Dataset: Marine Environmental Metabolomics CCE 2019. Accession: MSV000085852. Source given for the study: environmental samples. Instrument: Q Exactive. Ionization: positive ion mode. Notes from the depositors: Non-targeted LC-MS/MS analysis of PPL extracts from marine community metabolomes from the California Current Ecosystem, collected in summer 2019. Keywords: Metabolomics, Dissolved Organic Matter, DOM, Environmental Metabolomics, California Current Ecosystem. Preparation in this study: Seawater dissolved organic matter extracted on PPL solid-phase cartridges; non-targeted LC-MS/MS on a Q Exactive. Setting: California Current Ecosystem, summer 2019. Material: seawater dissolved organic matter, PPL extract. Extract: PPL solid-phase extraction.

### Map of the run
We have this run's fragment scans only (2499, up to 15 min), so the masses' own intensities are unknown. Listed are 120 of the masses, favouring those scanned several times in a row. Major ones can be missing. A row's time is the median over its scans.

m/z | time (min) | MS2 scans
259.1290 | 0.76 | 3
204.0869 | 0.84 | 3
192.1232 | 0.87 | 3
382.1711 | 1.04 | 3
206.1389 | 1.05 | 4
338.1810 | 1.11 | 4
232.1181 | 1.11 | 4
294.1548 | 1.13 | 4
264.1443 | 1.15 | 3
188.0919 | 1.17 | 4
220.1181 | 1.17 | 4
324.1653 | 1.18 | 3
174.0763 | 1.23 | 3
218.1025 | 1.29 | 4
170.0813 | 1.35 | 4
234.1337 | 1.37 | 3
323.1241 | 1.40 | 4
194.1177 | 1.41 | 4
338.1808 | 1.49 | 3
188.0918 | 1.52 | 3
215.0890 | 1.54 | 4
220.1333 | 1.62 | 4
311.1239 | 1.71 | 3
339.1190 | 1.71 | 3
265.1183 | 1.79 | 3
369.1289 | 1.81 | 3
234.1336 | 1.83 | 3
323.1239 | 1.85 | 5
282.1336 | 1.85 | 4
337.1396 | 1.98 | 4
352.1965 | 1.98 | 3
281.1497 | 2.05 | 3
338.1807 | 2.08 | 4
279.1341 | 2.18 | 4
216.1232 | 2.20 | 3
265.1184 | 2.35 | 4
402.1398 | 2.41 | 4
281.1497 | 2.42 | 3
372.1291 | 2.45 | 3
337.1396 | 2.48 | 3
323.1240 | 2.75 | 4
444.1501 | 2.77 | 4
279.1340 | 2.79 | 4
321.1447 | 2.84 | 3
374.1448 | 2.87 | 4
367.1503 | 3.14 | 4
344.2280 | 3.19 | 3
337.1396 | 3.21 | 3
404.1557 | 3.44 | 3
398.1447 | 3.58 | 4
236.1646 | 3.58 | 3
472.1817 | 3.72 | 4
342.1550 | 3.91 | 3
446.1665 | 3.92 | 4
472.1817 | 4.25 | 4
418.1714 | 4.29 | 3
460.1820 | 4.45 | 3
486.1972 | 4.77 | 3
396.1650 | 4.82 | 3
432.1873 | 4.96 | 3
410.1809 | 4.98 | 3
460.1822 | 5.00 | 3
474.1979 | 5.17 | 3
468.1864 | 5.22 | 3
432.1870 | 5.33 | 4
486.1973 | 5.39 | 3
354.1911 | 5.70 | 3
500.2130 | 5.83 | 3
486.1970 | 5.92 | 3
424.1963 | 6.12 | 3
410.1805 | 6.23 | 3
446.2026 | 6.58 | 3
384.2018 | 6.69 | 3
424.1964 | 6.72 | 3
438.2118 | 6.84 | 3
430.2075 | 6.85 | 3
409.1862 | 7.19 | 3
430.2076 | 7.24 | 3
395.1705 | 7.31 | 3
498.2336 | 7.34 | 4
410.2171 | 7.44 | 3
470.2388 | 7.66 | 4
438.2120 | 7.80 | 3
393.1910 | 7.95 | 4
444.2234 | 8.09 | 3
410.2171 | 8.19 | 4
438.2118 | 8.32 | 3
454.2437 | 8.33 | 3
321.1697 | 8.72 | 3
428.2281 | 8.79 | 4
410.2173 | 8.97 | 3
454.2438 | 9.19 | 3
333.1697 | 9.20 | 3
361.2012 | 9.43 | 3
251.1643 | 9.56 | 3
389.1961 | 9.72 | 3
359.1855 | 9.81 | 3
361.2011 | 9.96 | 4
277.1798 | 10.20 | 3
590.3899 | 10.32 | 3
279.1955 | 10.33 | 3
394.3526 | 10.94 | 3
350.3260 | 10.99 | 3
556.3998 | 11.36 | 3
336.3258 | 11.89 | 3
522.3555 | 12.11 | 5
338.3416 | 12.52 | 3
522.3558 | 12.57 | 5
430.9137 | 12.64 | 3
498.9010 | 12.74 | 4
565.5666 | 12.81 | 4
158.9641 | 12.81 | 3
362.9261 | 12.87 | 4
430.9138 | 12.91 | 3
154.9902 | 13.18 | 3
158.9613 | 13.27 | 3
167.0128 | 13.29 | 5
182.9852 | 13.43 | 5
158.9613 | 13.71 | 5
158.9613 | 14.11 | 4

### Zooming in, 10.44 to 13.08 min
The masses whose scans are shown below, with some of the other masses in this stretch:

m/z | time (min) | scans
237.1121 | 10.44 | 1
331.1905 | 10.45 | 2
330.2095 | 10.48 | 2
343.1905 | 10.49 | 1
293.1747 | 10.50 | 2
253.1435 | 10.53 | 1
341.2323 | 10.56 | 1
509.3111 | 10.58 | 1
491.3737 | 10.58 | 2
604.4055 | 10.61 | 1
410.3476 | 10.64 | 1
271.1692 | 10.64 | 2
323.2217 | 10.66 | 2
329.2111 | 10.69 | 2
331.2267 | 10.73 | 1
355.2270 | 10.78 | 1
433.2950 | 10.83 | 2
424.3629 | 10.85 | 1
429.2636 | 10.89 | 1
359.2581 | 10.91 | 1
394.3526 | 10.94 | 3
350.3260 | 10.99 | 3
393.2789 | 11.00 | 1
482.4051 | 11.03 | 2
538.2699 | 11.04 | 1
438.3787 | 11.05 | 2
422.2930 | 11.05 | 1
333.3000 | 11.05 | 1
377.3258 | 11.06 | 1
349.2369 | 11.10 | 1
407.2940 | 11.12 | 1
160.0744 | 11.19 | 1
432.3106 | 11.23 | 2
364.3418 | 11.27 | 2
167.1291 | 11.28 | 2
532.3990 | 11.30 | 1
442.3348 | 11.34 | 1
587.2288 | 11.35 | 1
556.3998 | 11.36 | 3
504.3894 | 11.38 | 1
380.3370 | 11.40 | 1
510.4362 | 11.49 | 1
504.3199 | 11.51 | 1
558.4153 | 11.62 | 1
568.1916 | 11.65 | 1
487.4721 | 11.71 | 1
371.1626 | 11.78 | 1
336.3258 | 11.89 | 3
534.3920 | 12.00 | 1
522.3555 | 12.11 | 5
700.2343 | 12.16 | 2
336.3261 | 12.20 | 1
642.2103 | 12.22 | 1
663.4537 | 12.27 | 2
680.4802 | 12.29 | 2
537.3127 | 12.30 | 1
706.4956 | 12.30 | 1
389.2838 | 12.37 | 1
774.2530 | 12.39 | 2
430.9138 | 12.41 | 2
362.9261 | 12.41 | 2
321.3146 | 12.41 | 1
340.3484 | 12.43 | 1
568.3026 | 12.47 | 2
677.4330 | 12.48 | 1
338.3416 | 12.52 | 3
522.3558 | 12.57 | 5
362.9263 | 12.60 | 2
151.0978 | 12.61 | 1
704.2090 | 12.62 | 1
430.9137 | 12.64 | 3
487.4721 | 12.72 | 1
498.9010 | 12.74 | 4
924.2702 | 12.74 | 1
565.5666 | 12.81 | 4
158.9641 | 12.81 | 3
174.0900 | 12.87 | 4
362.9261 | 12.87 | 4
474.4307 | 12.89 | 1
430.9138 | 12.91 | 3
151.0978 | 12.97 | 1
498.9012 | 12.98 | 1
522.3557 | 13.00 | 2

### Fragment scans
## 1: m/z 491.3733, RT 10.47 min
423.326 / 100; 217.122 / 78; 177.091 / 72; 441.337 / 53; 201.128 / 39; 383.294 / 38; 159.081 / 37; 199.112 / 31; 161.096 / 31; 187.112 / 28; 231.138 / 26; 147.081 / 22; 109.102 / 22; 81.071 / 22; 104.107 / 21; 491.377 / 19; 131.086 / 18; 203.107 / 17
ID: Peaks explained: 423.326 C29H43O2+, 217.122 C14H17O2+, 177.091 C11H13O2+. Composition C30H51O5+; not identified further. Confidence 0.98.

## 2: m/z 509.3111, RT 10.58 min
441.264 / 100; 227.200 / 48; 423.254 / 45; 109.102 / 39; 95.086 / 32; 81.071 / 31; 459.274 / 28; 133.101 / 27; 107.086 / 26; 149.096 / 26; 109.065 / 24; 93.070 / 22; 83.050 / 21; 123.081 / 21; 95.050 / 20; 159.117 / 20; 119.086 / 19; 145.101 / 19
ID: Fragment formulas: 441.264 C27H37O5+, 227.200 C14H27O2+. Ion C28H45O8+, likely [M+H]+ of C28H44O8; structure open. Confidence 0.85.

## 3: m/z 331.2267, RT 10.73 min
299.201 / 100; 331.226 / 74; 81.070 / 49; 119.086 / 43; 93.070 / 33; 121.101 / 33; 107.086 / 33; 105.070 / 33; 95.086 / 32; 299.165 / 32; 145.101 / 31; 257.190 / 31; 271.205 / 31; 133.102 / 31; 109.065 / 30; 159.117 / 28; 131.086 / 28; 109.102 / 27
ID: Assigned product ions: 121.101 C9H13+, 119.086 C9H11+, 93.070 C7H9+, 81.070 C6H9+. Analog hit: FA 20:4;O | [M+H-H2O]+ | delta +27.9949 | +CO. That gives C21H31O3+. The link is tentative.

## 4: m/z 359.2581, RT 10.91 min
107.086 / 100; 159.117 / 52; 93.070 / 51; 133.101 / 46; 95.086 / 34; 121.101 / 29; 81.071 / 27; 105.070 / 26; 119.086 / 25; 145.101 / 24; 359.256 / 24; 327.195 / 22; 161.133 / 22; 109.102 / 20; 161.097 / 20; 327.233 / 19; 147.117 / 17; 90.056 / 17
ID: Mass differences fit CH4O to 327.233. Assigned product ions: 159.117 C12H15+, 107.086 C8H11+. Ion C23H35O3+, likely [M+H]+ of C23H34O3; structure open. Confidence 0.85.

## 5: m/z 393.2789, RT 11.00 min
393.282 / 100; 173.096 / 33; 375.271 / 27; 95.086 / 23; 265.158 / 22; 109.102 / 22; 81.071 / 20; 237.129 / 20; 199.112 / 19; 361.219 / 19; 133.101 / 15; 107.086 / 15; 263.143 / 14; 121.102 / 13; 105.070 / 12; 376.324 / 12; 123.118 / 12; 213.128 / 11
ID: Fragment formulas: 237.129 C17H17O+, 199.112 C14H15O+, 173.096 C12H13O+, 109.102 C8H13+, 95.086 C7H11+, 81.071 C6H9+. Composition C27H37O2+; not identified further. Confidence 0.97.

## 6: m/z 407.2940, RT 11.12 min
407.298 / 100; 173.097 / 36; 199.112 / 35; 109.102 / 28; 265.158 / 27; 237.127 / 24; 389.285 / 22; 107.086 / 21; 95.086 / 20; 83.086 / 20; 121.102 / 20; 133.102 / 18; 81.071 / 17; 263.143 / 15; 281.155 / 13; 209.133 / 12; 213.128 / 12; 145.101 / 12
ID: Mass differences fit H2O to 389.285. Fragments with one fitting formula: 121.102 C9H13+, 109.102 C8H13+, 107.086 C8H11+, 95.086 C7H11+, 83.086 C6H11+.

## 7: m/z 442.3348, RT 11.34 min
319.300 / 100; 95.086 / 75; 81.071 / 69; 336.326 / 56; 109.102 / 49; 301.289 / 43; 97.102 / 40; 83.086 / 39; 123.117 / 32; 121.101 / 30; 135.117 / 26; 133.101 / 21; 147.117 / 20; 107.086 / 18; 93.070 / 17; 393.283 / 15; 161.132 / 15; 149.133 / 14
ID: Fragment formulas: 336.326 C22H42NO+, 319.300 C22H39O+, 95.086 C7H11+, 81.071 C6H9+. Level 4: C25H47NO3S | [M+H]+.

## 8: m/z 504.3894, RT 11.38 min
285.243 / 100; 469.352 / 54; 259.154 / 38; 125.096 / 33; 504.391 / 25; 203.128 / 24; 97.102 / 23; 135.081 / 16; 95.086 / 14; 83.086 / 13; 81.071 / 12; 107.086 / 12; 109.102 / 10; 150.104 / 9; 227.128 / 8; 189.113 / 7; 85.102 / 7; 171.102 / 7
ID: Assigned product ions: 285.243 C17H33O3+, 259.154 C13H23O5+, 203.128 C10H19O4+, 125.096 C8H13O+. Best ion formula, uncertain: C27H54NO7+.

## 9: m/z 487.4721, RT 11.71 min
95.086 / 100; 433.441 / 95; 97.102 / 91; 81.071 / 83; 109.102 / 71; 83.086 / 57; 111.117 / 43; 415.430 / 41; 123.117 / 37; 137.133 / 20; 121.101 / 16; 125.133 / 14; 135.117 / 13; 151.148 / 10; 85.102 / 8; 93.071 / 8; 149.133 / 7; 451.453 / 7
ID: Mass differences fit 3 H2O to 433.441. Tentatively triacontane-1,3,27,29-tetrol, CC(O)CC(O)CCCCCCCCCCCCCCCCCCCCCCCC(O)CCO or a related isomer (C30H62O4, [M+H]+). Confidence 0.51. Likely class: Fatty Acyls.
Chance of each structure for C30H62O4 [M+H]+: triacontane-1,3,27,29-tetrol, CC(O)CC(O)CCCCCCCCCCCCCCCCCCCCCCCC(O)CCO (14%) | other (86%)

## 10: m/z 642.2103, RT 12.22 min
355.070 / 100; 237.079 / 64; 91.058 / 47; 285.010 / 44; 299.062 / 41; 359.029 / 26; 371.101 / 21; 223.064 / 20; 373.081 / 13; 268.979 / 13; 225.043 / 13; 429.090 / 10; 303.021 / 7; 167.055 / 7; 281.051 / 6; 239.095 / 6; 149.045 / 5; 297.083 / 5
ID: Reads as siloxane background ion. Confidence 0.95.

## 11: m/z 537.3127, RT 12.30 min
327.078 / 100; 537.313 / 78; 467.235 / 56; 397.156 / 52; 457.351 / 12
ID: Fragments: 467.235 C28H36O4P+, 327.078 C18H16O4P+. Ion C33H46O4P+, likely [M+H]+ of C33H45O4P; structure open. Confidence 0.79. Likely class: Organic phosphoric acids and derivatives.
Chance of each structure for C33H45O4P [M+H]+: tris[4-(2-methylbutan-2-yl)phenyl] phosphate, CCC(C)(C)c1ccc(OP(=O)(Oc2ccc(C(C)(C)CC)cc2)Oc2ccc(C(C)(C)CC)cc2)cc1 (49%) | tris[2-(2-methylbutan-2-yl)phenyl] phosphate, CCC(C)(C)c1ccccc1OP(=O)(Oc1ccccc1C(C)(C)CC)Oc1ccccc1C(C)(C)CC (3%) | tris(4-pentan-3-ylphenyl) phosphate, CCC(CC)c1ccc(OP(=O)(Oc2ccc(C(CC)CC)cc2)Oc2ccc(C(CC)CC)cc2)cc1 (3%) | other (45%)

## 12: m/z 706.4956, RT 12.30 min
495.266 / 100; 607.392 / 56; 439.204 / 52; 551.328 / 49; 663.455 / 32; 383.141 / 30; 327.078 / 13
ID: Ranked ion formulas (unconfirmed): C44H69NO4P+ 0.13.

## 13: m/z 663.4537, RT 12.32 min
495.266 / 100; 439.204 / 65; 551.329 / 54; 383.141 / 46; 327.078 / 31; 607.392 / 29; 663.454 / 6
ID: Mass differences fit C4H8 to 607.392. Ranked ion formulas (unconfirmed): C42H64O4P+ 0.61. If right, neutral C42H63O4P, [M+H]+. Under C42H64O4P+: peaks explained: 607.392 C38H56O4P+, 551.329 C34H48O4P+, 495.266 C30H40O4P+, 439.204 C26H32O4P+, 383.141 C22H24O4P+, 327.078 C18H16O4P+.

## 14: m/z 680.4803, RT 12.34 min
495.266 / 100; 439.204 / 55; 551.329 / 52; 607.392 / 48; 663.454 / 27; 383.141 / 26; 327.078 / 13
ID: Mass differences fit NH3 to 663.454. Fragments: 663.454 C42H64O4P+, 607.392 C38H56O4P+, 551.329 C34H48O4P+, 495.266 C30H40O4P+, 439.204 C26H32O4P+, 383.141 C22H24O4P+. Likely Tris(2,4-di-tert-butylphenyl)phosphate, CC(C)(C)c1ccc(OP(=O)(Oc2ccc(C(C)(C)C)cc2C(C)(C)C)Oc2ccc(C(C)(C)C)cc2C(C)(C)C)c(C(C)(C)C)c1 (C42H63O4P, [M+NH4]+). Confidence 0.84. Likely class: Organic phosphoric acids and derivatives.
Chance of each structure for C42H63O4P [M+NH4]+: Tris(2,4-di-tert-butylphenyl)phosphate, CC(C)(C)c1ccc(OP(=O)(Oc2ccc(C(C)(C)C)cc2C(C)(C)C)Oc2ccc(C(C)(C)C)cc2C(C)(C)C)c(C(C)(C)C)c1 (84%) | other (16%)

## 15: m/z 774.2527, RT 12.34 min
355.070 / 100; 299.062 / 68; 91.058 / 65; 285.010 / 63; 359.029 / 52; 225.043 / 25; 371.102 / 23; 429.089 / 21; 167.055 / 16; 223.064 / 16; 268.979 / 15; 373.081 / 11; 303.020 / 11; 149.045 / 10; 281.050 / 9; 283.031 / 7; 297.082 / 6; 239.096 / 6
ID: Reads as siloxane background ion. Confidence 0.95.

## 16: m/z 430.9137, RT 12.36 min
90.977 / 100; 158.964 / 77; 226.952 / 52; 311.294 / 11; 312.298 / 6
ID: Reads as salt cluster ion. Confidence 0.84.

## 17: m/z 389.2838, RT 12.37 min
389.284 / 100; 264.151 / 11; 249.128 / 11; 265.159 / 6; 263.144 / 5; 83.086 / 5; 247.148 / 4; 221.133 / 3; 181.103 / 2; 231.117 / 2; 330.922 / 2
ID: Fragments: 265.159 C19H21O+, 249.128 C18H17O+. Best ion formula, uncertain: C28H37O+. Confidence 0.88.

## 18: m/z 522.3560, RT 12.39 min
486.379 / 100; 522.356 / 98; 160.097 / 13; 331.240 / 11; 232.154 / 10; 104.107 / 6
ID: Fragments with one fitting formula: 160.097 C7H14NO3+, 104.107 C5H14NO+.

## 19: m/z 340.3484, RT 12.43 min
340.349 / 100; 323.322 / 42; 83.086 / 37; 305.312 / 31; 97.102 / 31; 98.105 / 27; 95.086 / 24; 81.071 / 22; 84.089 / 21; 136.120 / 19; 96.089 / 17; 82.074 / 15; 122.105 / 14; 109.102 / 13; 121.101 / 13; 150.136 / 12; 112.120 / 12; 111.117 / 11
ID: Mass differences fit NH3 to 323.322, H2O + NH3 to 305.312. Best ion formula, uncertain: C22H44NO+. The selected precursor is its M+2 isotope peak.

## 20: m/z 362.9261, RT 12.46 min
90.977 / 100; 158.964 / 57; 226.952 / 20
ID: Reads as salt cluster ion. Confidence 0.80.

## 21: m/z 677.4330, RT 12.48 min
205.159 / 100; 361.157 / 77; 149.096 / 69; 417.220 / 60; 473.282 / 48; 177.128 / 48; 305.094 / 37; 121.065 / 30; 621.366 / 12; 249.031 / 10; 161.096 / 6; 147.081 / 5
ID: Assigned ions: 361.157 C20H26O4P+, 205.159 C14H21O+. Ion C42H62O5P+, likely [M+H]+ of C42H61O5P; structure open. Confidence 0.81.
Chance of each structure for C42H61O5P [M+H]+: Cc1cc(CCCOP2(=O)Oc3c(cc(C(C)(C)C)cc3C(C)(C)C)-c3cc(C(C)(C)C)cc(C(C)(C)C)c3O2)cc(C(C)(C)C)c1O (18%) | other (82%)

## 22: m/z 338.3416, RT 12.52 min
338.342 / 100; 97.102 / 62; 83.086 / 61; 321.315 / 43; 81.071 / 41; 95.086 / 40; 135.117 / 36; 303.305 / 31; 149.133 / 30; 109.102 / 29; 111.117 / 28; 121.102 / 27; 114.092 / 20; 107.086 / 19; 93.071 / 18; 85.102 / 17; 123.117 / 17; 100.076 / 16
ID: Mass differences fit NH3 to 321.315, H2O + NH3 to 303.305. Fragment formulas: 97.102 C7H13+, 83.086 C6H11+. Ion C22H44NO+, likely [M+H]+ of C22H43NO; structure open. Confidence 0.98.

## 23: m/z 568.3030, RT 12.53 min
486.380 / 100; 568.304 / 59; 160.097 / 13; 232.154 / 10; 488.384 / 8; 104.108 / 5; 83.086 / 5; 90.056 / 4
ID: Fragments with one fitting formula: 160.097 C7H14NO3+, 104.108 C5H14NO+.

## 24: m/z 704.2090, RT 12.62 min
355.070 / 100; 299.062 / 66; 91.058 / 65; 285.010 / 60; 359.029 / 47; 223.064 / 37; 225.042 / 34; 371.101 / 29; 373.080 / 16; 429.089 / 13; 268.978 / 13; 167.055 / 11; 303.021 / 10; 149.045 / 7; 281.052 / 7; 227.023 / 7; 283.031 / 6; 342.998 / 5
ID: Reads as siloxane background ion. Confidence 0.95.

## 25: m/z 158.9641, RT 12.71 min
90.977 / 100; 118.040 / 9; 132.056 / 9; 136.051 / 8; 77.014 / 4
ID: Reads as salt cluster ion. A better scan would help confirm this. Confidence 0.78.

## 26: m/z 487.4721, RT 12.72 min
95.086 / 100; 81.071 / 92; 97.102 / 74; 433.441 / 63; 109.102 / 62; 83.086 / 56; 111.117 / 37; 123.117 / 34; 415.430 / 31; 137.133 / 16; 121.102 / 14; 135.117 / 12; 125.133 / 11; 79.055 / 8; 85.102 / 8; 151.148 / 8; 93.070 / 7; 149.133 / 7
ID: Mass differences fit 3 H2O to 433.441. Assigned ions: 433.441 C30H57O+, 97.102 C7H13+, 95.086 C7H11+, 81.071 C6H9+. Tentatively triacontane-1,3,27,29-tetrol, CC(O)CC(O)CCCCCCCCCCCCCCCCCCCCCCCC(O)CCO or a related isomer (C30H62O4, [M+H]+). Confidence 0.51. Likely class: Fatty Acyls.
Chance of each structure for C30H62O4 [M+H]+: triacontane-1,3,27,29-tetrol, CC(O)CC(O)CCCCCCCCCCCCCCCCCCCCCCCC(O)CCO (22%) | other (78%)

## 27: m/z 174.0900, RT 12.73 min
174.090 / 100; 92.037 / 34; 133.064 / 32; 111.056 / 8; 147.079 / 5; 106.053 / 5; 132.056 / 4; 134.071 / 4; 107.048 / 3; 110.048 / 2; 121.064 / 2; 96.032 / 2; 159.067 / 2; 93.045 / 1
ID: Mass differences fit HCN to 147.079. Fragments with one fitting formula: 134.071 C7H8N3+, 132.056 C7H6N3+.

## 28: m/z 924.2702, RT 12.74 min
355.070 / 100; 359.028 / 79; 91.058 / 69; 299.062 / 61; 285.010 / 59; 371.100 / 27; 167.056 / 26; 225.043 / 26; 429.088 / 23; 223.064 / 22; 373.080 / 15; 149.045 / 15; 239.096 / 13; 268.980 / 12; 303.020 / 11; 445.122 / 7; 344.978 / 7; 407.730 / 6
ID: Reads as siloxane background ion. Confidence 0.95.

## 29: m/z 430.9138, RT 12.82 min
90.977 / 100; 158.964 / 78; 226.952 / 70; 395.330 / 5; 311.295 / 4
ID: Reads as salt cluster ion. Confidence 0.84.

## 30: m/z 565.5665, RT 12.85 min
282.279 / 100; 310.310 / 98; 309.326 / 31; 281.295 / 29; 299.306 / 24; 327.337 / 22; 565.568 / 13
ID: Fragments: 327.337 C20H43N2O+, 310.310 C20H40NO+, 309.326 C20H41N2+, 299.306 C18H39N2O+, 282.279 C18H36NO+, 281.295 C18H37N2+. Likely N-[2-(hexadecanoylamino)ethyl]octadecanamide, CCCCCCCCCCCCCCCCCC(=O)NCCNC(=O)CCCCCCCCCCCCCCC or a close isomer (C36H72N2O2, [M+H]+). Confidence 0.73. Likely class: Fatty Acyls.

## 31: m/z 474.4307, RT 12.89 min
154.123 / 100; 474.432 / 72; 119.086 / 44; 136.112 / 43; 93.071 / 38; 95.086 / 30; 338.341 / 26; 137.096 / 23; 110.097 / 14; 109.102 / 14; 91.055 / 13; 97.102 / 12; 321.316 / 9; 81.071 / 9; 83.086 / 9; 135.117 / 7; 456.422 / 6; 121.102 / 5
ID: Assigned product ions: 154.123 C9H16NO+, 136.112 C9H14N+, 119.086 C9H11+, 93.071 C7H9+. Best ion formula, uncertain: C31H56NO2+. Confidence 0.82.

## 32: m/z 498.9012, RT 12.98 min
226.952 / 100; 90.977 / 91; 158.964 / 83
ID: Reads as salt cluster ion. Confidence 0.96.

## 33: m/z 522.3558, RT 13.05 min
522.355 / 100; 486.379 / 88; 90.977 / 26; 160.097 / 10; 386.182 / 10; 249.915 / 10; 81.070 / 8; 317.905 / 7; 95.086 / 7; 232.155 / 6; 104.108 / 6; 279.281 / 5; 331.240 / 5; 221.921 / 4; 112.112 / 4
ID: Fragments with one fitting formula: 160.097 C7H14NO3+, 104.108 C5H14NO+, 95.086 C7H11+, 81.070 C6H9+.

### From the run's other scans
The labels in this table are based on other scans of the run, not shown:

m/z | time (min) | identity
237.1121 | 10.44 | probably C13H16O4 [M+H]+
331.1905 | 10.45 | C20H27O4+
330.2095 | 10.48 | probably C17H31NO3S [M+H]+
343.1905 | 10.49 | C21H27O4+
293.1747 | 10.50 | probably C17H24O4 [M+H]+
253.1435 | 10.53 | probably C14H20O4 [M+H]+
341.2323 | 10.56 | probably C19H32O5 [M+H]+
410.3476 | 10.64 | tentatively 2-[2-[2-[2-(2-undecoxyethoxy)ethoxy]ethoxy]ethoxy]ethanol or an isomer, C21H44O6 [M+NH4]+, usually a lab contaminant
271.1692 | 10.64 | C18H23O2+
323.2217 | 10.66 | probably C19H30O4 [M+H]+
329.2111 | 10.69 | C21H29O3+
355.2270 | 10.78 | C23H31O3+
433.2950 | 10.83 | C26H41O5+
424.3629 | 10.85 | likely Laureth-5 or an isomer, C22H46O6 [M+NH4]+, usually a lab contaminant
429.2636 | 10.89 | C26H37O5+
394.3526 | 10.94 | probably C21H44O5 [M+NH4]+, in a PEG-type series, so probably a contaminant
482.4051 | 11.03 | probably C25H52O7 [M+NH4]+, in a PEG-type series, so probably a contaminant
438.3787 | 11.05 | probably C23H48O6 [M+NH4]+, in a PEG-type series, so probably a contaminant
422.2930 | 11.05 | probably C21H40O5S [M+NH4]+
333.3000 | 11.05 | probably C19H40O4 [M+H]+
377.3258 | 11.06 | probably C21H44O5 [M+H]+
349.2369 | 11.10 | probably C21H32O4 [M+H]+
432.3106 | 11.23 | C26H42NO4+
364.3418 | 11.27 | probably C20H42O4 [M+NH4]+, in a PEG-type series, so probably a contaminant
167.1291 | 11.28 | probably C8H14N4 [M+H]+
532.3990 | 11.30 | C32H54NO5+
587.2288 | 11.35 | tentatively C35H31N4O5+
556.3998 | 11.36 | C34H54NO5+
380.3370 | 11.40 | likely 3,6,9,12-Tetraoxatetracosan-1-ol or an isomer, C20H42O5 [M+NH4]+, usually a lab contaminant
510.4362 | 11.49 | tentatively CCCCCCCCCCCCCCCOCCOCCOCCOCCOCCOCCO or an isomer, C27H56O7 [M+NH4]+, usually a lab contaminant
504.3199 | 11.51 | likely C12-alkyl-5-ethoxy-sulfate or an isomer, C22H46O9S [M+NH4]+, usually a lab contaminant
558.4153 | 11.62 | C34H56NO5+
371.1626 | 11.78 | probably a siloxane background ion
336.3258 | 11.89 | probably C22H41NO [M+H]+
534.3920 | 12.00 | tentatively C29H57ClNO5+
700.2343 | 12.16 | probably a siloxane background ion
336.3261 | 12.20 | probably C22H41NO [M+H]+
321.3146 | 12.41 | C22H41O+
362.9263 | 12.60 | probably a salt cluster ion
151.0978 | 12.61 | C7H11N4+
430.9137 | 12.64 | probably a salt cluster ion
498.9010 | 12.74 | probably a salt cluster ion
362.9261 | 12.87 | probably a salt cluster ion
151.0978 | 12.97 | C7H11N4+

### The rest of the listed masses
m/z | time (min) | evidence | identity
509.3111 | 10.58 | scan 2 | probably C28H44O8 [M+H]+
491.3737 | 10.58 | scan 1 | C30H51O5+
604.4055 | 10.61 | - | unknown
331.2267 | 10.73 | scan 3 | C21H31O3+
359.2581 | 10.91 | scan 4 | probably C23H34O3 [M+H]+
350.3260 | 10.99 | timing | probably [M+NH4]+ of the molecule that gives 333.3000 (C19H40O4)
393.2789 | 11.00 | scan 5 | C27H37O2+
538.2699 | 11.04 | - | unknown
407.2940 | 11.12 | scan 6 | unknown
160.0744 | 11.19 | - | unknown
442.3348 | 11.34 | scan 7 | probably C25H47NO3S [M+H]+
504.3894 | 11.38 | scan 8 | tentatively C27H54NO7+
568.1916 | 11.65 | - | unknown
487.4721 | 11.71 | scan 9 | tentatively triacontane-1,3,27,29-tetrol or an isomer, C30H62O4 [M+H]+
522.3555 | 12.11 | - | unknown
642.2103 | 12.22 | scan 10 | probably a siloxane background ion
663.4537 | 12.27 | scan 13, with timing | probably [M+H]+ of the molecule that gives 680.4802 (likely Tris(2,4-di-tert-butylphenyl)phosphate), usually a lab contaminant
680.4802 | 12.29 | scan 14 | likely Tris(2,4-di-tert-butylphenyl)phosphate, C42H63O4P [M+NH4]+, usually a lab contaminant
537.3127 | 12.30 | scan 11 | probably C33H45O4P [M+H]+
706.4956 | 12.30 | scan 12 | unknown
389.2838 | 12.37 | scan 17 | tentatively C28H37O+
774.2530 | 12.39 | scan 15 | probably a siloxane background ion
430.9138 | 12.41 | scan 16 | probably a salt cluster ion
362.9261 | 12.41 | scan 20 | probably a salt cluster ion
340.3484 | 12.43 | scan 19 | perhaps an isotope peak of C22H44NO+
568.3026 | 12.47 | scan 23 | unknown
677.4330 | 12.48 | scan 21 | probably C42H61O5P [M+H]+
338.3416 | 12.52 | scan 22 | probably C22H43NO [M+H]+
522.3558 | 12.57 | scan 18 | unknown
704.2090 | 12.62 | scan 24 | probably a siloxane background ion
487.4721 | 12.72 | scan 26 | tentatively triacontane-1,3,27,29-tetrol or an isomer, C30H62O4 [M+H]+
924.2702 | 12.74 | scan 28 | probably a siloxane background ion
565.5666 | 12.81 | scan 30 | likely N-[2-(hexadecanoylamino)ethyl]octadecanamide or an isomer, C36H72N2O2 [M+H]+, usually a lab contaminant
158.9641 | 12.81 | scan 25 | probably a salt cluster ion
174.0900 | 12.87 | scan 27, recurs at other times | unknown (perhaps background, or a peak's tail)
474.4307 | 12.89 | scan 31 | tentatively C31H56NO2+
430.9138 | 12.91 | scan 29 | probably a salt cluster ion
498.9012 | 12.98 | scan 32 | probably a salt cluster ion
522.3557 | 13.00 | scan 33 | unknown

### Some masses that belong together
- At 11.05 min, 2 masses probably come from one molecule, C19H40O4: 333.3000 [M+H]+ and 350.3260 [M+NH4]+.
- At 12.29 min, 2 masses probably come from one molecule, likely Tris(2,4-di-tert-butylphenyl)phosphate (C42H63O4P), usually a lab contaminant: 680.4802 [M+NH4]+ and 663.4537 [M+H]+.